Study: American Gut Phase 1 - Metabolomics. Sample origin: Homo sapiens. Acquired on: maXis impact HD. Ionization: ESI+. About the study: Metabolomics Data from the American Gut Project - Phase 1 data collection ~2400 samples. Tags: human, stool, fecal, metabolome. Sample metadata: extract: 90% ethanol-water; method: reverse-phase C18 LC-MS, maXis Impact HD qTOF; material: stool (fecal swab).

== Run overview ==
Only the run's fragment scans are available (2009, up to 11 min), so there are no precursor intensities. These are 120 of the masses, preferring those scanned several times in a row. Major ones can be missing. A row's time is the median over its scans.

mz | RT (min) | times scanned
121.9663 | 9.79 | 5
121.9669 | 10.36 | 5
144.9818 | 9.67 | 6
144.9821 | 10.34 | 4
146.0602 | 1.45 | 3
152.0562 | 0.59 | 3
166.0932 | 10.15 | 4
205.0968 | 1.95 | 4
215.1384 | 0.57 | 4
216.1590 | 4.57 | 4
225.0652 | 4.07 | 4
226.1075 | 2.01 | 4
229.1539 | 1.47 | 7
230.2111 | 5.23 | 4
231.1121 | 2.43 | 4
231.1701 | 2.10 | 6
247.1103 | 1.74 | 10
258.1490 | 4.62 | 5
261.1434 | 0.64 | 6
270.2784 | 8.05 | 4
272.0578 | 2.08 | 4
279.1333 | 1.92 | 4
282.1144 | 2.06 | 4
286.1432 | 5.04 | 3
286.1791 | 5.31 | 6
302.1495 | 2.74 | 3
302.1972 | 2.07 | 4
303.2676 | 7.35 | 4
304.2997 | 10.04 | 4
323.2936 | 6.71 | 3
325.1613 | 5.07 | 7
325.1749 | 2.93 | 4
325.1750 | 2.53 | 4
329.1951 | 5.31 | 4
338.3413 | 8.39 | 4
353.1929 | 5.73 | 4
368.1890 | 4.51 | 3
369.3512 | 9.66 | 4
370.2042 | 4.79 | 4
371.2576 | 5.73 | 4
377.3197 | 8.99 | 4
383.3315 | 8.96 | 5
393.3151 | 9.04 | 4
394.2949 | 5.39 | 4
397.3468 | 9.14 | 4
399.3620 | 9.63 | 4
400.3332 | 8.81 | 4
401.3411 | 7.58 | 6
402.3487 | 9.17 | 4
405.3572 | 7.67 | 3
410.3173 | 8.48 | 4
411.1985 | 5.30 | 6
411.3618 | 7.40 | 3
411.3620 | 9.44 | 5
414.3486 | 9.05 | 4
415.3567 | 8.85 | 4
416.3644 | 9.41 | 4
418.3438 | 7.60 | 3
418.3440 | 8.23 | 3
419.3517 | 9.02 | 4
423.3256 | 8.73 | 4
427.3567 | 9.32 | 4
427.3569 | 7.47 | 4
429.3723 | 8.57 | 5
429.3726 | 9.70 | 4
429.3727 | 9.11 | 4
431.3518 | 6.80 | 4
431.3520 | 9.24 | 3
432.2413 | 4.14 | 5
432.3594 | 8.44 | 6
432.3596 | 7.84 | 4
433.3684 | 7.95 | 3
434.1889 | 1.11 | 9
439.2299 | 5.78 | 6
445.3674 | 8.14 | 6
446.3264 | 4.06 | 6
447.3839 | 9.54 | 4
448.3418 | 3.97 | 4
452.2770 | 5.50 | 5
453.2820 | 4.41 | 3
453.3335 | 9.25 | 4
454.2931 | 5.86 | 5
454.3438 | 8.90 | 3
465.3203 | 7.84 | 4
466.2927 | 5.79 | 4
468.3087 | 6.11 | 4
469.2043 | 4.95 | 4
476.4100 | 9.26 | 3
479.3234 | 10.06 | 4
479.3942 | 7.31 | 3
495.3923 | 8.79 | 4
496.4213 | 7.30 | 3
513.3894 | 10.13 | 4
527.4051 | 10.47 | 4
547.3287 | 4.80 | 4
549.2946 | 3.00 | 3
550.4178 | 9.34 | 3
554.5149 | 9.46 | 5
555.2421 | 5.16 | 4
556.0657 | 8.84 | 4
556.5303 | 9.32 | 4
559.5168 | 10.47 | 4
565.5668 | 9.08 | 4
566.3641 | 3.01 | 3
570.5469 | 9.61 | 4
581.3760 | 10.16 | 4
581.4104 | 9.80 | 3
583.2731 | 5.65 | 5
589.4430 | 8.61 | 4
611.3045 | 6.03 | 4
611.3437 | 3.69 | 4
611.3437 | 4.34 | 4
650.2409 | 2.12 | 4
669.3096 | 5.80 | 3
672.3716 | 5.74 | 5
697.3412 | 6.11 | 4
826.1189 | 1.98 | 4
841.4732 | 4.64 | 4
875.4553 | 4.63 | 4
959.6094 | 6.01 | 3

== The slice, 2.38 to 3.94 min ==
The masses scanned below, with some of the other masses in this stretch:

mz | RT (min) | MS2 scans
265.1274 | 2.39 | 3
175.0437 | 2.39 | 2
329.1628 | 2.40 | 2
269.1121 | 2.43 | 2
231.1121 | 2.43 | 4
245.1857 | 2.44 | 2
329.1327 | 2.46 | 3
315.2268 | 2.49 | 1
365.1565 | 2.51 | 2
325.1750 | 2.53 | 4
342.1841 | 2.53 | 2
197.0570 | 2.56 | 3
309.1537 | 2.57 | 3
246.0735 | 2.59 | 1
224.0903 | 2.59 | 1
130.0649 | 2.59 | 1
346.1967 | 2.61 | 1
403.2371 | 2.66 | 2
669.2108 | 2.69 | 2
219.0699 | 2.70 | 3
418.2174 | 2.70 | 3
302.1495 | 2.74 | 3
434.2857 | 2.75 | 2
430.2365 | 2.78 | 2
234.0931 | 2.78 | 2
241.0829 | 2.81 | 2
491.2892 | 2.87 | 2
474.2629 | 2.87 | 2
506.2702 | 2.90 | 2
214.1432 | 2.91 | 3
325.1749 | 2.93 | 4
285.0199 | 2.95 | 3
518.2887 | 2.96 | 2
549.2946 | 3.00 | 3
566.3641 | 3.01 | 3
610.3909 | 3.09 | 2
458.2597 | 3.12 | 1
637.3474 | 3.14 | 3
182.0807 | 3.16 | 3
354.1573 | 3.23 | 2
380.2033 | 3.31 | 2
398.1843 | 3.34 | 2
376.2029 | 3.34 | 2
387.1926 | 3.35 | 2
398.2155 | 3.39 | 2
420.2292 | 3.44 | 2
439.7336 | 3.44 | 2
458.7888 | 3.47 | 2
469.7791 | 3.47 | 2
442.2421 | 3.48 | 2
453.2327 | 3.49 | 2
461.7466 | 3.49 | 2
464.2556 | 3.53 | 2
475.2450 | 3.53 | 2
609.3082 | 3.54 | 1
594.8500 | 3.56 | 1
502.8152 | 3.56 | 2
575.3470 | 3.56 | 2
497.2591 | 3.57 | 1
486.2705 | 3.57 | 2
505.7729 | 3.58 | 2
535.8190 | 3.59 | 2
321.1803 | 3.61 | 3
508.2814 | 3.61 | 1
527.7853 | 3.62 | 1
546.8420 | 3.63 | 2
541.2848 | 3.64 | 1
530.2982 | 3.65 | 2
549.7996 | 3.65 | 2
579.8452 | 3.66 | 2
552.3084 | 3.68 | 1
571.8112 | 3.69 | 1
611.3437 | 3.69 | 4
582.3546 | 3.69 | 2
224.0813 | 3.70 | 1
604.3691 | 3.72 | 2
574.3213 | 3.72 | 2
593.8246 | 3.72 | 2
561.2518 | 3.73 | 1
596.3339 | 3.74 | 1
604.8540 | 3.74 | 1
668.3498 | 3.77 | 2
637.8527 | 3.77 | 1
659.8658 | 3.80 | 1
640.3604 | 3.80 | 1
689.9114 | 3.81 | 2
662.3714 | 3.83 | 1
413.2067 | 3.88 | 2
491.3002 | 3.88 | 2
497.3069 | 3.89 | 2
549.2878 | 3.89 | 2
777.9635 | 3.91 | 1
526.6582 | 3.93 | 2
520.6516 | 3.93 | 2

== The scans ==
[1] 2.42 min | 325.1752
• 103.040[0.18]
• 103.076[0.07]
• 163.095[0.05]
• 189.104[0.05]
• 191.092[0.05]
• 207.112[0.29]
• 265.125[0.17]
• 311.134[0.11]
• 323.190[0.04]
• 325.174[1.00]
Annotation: Ion formula probably C16H25N2O5+. This scan alone may not settle the call.

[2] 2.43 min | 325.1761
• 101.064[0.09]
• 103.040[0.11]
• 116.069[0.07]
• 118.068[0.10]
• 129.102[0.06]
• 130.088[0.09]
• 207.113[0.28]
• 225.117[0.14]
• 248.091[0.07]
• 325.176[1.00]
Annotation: Ion formula probably C16H25N2O5+. This scan alone may not settle the call.

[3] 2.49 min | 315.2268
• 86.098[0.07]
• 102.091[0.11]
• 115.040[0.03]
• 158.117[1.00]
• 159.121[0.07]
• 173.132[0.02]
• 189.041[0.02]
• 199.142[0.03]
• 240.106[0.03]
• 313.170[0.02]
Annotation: Ion formula probably C16H31N2O4+.
Annotated peaks:
158.117 C8H16NO2+ (loss of C8H15NO2)
102.091 C5H12NO+

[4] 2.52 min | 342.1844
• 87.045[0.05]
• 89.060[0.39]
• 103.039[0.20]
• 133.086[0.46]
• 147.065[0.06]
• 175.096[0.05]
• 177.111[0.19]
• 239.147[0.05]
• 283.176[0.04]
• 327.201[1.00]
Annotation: Likely magnesium adduct ion: MgC18H28N3S+.

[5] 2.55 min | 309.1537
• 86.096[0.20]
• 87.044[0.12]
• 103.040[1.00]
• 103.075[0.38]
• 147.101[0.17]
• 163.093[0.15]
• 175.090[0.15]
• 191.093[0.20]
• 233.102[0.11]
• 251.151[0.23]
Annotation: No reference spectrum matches. No formula scored well. Precursor loses C6H10O5 to 147.101. Small ions: 87.044 C4H7O2+, 86.096 C5H12N+.

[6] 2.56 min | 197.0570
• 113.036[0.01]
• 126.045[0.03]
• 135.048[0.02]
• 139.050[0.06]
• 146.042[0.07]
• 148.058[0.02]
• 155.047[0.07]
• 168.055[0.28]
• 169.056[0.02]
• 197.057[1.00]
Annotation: Ion formula probably C11H10NaO2+. This ion alone may not settle the call.
Annotated peaks:
197.057 C11H10NaO2+ precursor
168.055 C10H9NaO+•
155.047 C9H8NaO+ (loss of C2H2O)

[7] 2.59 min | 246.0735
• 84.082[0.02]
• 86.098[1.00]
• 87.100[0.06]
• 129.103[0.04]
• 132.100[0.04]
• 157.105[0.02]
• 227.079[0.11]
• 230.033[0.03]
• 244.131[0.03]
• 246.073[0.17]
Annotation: Ion formula probably C11H13NNaO4+. This ion alone may not settle the call.

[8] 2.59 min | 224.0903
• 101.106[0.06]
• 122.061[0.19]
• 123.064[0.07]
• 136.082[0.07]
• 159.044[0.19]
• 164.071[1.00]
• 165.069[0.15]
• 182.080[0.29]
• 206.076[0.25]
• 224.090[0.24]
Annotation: Ion formula probably C11H14NO4+. This scan alone may not settle the call.
Annotated peaks:
224.090 C11H14NO4+ precursor
182.080 C9H12NO3+ (loss of C2H2O)
164.071 C9H10NO2+ (loss of C2H4O2)
159.044 C10H7O2+
122.061 C7H8NO+ (loss of C4H6O3)

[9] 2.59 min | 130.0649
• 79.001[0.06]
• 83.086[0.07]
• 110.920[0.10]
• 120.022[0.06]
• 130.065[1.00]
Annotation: Ion formula probably C9H8N+.

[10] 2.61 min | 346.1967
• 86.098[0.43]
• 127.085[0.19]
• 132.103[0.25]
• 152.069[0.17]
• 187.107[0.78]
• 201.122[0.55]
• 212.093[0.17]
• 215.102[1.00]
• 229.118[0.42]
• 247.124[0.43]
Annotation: Ion formula probably C15H28N3O6+.

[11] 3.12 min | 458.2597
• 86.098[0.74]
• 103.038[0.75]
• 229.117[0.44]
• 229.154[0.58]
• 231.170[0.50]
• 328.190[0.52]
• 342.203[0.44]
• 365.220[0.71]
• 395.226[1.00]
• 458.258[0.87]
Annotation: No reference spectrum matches. No formula scored well. Small ions: 103.038 C4H7O3+.

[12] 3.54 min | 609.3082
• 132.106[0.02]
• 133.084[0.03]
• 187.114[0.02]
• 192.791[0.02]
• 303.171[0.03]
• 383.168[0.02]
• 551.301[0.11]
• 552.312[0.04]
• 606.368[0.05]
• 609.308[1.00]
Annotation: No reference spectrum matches. No formula scored well.

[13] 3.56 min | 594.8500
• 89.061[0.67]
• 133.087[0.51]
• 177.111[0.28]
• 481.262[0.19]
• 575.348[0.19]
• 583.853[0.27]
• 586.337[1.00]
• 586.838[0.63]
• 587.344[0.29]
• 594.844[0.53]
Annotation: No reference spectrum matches. No formula scored well. Small ions: 133.087 C6H13O3+.

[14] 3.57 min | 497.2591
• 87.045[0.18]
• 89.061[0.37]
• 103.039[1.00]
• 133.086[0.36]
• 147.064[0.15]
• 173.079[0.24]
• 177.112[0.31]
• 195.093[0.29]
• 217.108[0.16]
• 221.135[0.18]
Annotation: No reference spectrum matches. No formula scored well. Small ions: 133.086 C6H13O3+, 103.039 C4H7O3+.

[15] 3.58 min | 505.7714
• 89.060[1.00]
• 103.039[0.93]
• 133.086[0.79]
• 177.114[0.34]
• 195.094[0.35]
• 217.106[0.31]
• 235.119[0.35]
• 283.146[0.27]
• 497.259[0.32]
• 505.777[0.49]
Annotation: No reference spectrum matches. No formula scored well. Small ions: 103.039 C4H7O3+, 89.060 C4H9O2+.

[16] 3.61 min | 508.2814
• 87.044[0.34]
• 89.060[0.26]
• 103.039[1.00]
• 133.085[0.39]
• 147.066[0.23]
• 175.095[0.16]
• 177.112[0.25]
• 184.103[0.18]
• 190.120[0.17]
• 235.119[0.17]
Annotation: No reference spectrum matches. No formula scored well. Small ions: 147.066 C7H7N4+, 103.039 C4H7O3+, 89.060 C4H9O2+, 87.044 C4H7O2+.

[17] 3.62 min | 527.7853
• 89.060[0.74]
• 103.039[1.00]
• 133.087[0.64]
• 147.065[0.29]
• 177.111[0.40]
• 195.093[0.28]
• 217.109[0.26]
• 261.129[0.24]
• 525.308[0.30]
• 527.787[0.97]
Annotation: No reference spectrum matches. No formula scored well. Small ions: 103.039 C4H7O3+, 89.060 C4H9O2+.

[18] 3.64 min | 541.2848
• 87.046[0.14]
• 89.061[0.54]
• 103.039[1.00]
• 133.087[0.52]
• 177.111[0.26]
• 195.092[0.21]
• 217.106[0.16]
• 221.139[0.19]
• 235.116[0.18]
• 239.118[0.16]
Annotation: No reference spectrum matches. No formula scored well. Small ions: 103.039 C4H7O3+.

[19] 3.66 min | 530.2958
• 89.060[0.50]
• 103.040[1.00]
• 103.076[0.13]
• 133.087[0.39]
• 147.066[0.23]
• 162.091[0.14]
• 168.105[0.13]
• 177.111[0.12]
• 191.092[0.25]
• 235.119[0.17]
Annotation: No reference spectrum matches. No formula scored well. Small ions: 103.076 C5H11O2+, 89.060 C4H9O2+.

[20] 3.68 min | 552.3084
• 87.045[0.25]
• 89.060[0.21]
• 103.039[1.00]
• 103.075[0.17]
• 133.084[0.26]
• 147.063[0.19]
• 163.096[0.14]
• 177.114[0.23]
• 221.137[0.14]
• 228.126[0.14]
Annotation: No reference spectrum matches. No formula scored well. Small ions: 103.039 C4H7O3+, 89.060 C4H9O2+.

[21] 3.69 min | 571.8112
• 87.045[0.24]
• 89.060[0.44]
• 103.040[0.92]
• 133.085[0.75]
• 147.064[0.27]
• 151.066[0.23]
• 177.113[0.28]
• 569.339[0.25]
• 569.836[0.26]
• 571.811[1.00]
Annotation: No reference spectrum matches. No formula scored well. Small ions: 87.045 C4H7O2+.

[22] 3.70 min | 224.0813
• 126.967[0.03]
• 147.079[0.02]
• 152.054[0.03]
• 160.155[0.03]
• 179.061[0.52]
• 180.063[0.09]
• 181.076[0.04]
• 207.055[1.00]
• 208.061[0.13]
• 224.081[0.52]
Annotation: Likely phenazine-1-carboxamide, NC(=O)c1cccc2nc3ccccc3nc12 (C13H9N3O, [M+H]+). Class: Diazanaphthalenes. This scan alone may not settle the call.
Annotated peaks:
224.081 C13H10N3O+ precursor
207.055 C13H7N2O+ (loss of NH3)
179.061 C12H7N2+ (loss of CH3NO)
Ranked candidates for C13H9N3O [M+H]+:
phenazine-1-carboxamide, NC(=O)c1cccc2nc3ccccc3nc12 (0.80)
none of these (0.20)

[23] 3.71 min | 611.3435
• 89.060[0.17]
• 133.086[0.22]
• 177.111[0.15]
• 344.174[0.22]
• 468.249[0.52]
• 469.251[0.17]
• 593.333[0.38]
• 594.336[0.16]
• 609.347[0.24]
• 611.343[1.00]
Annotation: C33H47N4O7+; most likely C33H46N4O7 as [M+H]+. No structure assigned. Class: Tetrapyrroles and derivatives.
Annotated peaks:
611.343 C33H47N4O7+ precursor
593.333 C33H45N4O6+ (loss of H2O)
468.249 C26H34N3O5+ (loss of C7H13NO2)
344.174 C19H24N2O4+•

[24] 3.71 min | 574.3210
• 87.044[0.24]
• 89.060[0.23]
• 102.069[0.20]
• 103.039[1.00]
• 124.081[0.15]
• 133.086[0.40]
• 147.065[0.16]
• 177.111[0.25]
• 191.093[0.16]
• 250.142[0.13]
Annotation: Ion formula probably C28H48NO11+. This spectrum alone may not be enough to confirm it.
Annotated peaks:
147.065 C6H11O4+
133.086 C6H13O3+
103.039 C4H7O3+
89.060 C4H9O2+
87.044 C4H7O2+

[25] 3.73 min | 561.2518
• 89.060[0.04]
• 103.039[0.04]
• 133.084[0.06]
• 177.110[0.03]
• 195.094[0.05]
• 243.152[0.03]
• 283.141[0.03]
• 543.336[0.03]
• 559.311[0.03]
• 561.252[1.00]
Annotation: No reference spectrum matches. No formula scored well. Small ions: 103.039 C4H7O3+, 89.060 C4H9O2+.

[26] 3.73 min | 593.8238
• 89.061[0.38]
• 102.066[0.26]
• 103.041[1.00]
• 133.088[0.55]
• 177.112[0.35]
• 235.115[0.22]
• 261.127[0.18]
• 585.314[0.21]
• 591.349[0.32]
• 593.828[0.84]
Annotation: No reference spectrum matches. No formula scored well. Small ions: 102.066 C3H8N3O+.

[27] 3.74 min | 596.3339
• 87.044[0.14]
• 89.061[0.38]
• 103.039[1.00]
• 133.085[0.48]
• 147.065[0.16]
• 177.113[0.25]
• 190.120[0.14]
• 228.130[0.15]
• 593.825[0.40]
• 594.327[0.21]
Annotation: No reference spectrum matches. No formula scored well. Small ions: 103.039 C4H7O3+, 87.044 C4H7O2+.

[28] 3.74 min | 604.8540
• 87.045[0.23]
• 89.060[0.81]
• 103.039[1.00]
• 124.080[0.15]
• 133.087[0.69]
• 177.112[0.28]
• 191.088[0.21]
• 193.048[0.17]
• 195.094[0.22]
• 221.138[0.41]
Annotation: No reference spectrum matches. No formula scored well. Small ions: 103.039 C4H7O3+, 89.060 C4H9O2+.

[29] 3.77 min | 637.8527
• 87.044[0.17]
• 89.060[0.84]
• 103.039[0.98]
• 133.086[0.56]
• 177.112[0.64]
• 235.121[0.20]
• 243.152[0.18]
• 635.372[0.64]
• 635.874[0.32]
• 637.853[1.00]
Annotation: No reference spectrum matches. No formula scored well. Small ions: 133.086 C6H13O3+, 103.039 C4H7O3+, 89.060 C4H9O2+, 87.044 C4H7O2+.

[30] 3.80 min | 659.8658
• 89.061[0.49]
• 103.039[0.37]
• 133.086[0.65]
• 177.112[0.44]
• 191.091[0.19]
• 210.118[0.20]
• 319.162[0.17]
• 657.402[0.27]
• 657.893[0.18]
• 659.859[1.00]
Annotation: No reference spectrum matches. No formula scored well. Small ions: 133.086 C6H13O3+, 103.039 C4H7O3+.

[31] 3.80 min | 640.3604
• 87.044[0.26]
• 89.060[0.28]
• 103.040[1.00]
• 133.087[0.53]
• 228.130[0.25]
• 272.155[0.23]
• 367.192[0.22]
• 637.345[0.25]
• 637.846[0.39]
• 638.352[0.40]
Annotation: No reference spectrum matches. No formula scored well. Small ions: 89.060 C4H9O2+, 87.044 C4H7O2+.

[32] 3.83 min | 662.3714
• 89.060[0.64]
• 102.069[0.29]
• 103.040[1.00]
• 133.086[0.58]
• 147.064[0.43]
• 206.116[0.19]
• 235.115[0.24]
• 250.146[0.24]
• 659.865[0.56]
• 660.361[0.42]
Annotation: Ion formula probably C32H56NO13+. This spectrum alone may not be enough to confirm it.

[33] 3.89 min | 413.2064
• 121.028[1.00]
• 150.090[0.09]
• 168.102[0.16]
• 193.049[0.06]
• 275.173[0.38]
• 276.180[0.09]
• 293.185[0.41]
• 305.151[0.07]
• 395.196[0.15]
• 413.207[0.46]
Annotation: Ion formula C23H29N2O5+; adduct and structure open.
Annotated peaks:
413.207 C23H29N2O5+ precursor
395.196 C23H27N2O4+ (loss of H2O)
293.185 C16H25N2O3+ (loss of C7H4O2)
193.049 C10H9O4+
168.102 C9H14NO2+
121.028 C7H5O2+

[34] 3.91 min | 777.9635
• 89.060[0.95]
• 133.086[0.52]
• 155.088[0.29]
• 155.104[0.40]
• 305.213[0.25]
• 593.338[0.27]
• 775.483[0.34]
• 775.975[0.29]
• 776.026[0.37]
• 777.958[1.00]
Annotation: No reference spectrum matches. No formula scored well. Small ions: 133.086 C6H13O3+, 89.060 C4H9O2+.

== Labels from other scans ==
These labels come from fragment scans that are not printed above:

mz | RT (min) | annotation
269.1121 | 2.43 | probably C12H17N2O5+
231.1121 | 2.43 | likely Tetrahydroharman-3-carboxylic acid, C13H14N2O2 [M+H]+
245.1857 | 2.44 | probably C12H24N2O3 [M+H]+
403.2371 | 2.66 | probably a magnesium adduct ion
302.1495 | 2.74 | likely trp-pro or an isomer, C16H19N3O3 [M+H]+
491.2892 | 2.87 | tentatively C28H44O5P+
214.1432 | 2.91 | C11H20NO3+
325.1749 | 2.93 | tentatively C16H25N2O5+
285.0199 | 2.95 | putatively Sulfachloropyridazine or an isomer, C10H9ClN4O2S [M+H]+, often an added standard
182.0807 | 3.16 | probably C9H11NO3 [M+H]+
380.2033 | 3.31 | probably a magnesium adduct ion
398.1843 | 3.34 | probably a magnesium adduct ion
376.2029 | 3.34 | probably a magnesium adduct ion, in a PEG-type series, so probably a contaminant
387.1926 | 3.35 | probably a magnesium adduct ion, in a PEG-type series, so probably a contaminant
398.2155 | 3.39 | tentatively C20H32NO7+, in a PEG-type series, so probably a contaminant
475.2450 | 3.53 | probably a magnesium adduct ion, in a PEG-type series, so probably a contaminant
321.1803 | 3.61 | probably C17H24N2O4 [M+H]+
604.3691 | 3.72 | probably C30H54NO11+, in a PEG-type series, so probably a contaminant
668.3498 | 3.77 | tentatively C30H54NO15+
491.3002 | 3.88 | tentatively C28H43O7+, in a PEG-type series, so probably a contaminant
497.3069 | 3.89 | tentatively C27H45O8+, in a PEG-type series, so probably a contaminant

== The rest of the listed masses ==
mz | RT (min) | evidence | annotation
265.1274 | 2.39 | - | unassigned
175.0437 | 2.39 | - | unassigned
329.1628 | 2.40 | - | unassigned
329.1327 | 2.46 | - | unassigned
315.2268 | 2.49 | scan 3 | tentatively C16H31N2O4+
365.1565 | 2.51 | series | probably a PEG-type polymer or detergent, in a series 44.026 Da apart in neutral mass
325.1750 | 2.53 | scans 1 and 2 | tentatively C16H25N2O5+
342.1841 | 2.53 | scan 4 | probably a magnesium adduct ion, in a PEG-type series, so probably a contaminant
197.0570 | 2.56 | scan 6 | tentatively C11H10NaO2+
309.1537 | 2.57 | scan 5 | unassigned
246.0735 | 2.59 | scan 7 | tentatively C11H13NNaO4+
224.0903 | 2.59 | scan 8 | tentatively C11H14NO4+
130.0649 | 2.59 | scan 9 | tentatively C9H8N+
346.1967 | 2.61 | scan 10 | tentatively C15H28N3O6+
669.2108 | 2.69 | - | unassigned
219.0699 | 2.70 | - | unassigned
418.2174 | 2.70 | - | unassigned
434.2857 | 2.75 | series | probably a PEG-type polymer or detergent, in a series 44.026 Da apart in neutral mass
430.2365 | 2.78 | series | probably a PEG-type polymer or detergent, in a series 44.026 Da apart in neutral mass
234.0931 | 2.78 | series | probably a PEG-type polymer or detergent, in a series 44.026 Da apart in neutral mass
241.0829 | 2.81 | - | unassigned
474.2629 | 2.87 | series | probably a PEG-type polymer or detergent, in a series 44.026 Da apart in neutral mass
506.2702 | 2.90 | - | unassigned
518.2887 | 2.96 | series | probably a PEG-type polymer or detergent, in a series 44.026 Da apart in neutral mass
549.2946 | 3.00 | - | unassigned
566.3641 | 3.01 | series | probably a PEG-type polymer or detergent, in a series 44.026 Da apart in neutral mass
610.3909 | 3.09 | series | probably a PEG-type polymer or detergent, in a series 44.026 Da apart in neutral mass
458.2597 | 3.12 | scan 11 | unassigned
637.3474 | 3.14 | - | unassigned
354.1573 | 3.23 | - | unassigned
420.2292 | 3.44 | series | probably a PEG-type polymer or detergent, in a series 44.026 Da apart in neutral mass
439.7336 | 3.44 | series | probably a PEG-type polymer or detergent, in a series 44.026 Da apart in neutral mass
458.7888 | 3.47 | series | probably a PEG-type polymer or detergent, in a series 44.026 Da apart in neutral mass
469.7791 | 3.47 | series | probably a PEG-type polymer or detergent, in a series 44.026 Da apart in neutral mass
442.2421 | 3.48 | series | probably a PEG-type polymer or detergent, in a series 44.026 Da apart in neutral mass
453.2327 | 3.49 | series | probably a PEG-type polymer or detergent, in a series 44.026 Da apart in neutral mass
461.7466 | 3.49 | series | probably a PEG-type polymer or detergent, in a series 44.026 Da apart in neutral mass
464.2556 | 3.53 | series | probably a PEG-type polymer or detergent, in a series 44.026 Da apart in neutral mass
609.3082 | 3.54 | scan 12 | unassigned
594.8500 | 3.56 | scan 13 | unassigned
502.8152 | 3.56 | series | probably a PEG-type polymer or detergent, in a series 44.026 Da apart in neutral mass
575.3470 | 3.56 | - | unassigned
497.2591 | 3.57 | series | probably a PEG-type polymer or detergent, in a series 44.026 Da apart in neutral mass
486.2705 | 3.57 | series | probably a PEG-type polymer or detergent, in a series 44.026 Da apart in neutral mass
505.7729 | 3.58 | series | probably a PEG-type polymer or detergent, in a series 44.026 Da apart in neutral mass
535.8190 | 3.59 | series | probably a PEG-type polymer or detergent, in a series 44.026 Da apart in neutral mass
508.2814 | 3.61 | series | probably a PEG-type polymer or detergent, in a series 44.026 Da apart in neutral mass
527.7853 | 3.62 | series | probably a PEG-type polymer or detergent, in a series 44.026 Da apart in neutral mass
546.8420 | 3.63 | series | probably a PEG-type polymer or detergent, in a series 44.026 Da apart in neutral mass
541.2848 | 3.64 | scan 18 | unassigned
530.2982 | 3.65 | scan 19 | unassigned
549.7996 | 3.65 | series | probably a PEG-type polymer or detergent, in a series 44.026 Da apart in neutral mass
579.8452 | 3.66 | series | probably a PEG-type polymer or detergent, in a series 44.026 Da apart in neutral mass
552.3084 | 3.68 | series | probably a PEG-type polymer or detergent, in a series 44.026 Da apart in neutral mass
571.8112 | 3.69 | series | probably a PEG-type polymer or detergent, in a series 44.026 Da apart in neutral mass
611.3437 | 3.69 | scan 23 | probably C33H46N4O7 [M+H]+
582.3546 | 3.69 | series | probably a PEG-type polymer or detergent, in a series 44.026 Da apart in neutral mass
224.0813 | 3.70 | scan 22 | likely phenazine-1-carboxamide, C13H9N3O [M+H]+
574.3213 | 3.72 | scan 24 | tentatively C28H48NO11+
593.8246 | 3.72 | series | probably a PEG-type polymer or detergent, in a series 44.026 Da apart in neutral mass
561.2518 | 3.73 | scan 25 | unassigned
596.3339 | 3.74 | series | probably a PEG-type polymer or detergent, in a series 44.026 Da apart in neutral mass
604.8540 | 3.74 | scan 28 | unassigned
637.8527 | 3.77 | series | probably a PEG-type polymer or detergent, in a series 44.026 Da apart in neutral mass
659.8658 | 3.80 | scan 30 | unassigned
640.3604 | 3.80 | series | probably a PEG-type polymer or detergent, in a series 44.026 Da apart in neutral mass
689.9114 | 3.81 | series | probably a PEG-type polymer or detergent, in a series 44.026 Da apart in neutral mass
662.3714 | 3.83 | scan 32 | tentatively C32H56NO13+
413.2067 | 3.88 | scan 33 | C23H29N2O5+
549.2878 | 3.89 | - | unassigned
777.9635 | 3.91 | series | probably a PEG-type polymer or detergent, in a series 44.026 Da apart in neutral mass
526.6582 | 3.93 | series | probably a PEG-type polymer or detergent, in a series 44.026 Da apart in neutral mass
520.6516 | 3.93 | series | probably a PEG-type polymer or detergent, in a series 44.026 Da apart in neutral mass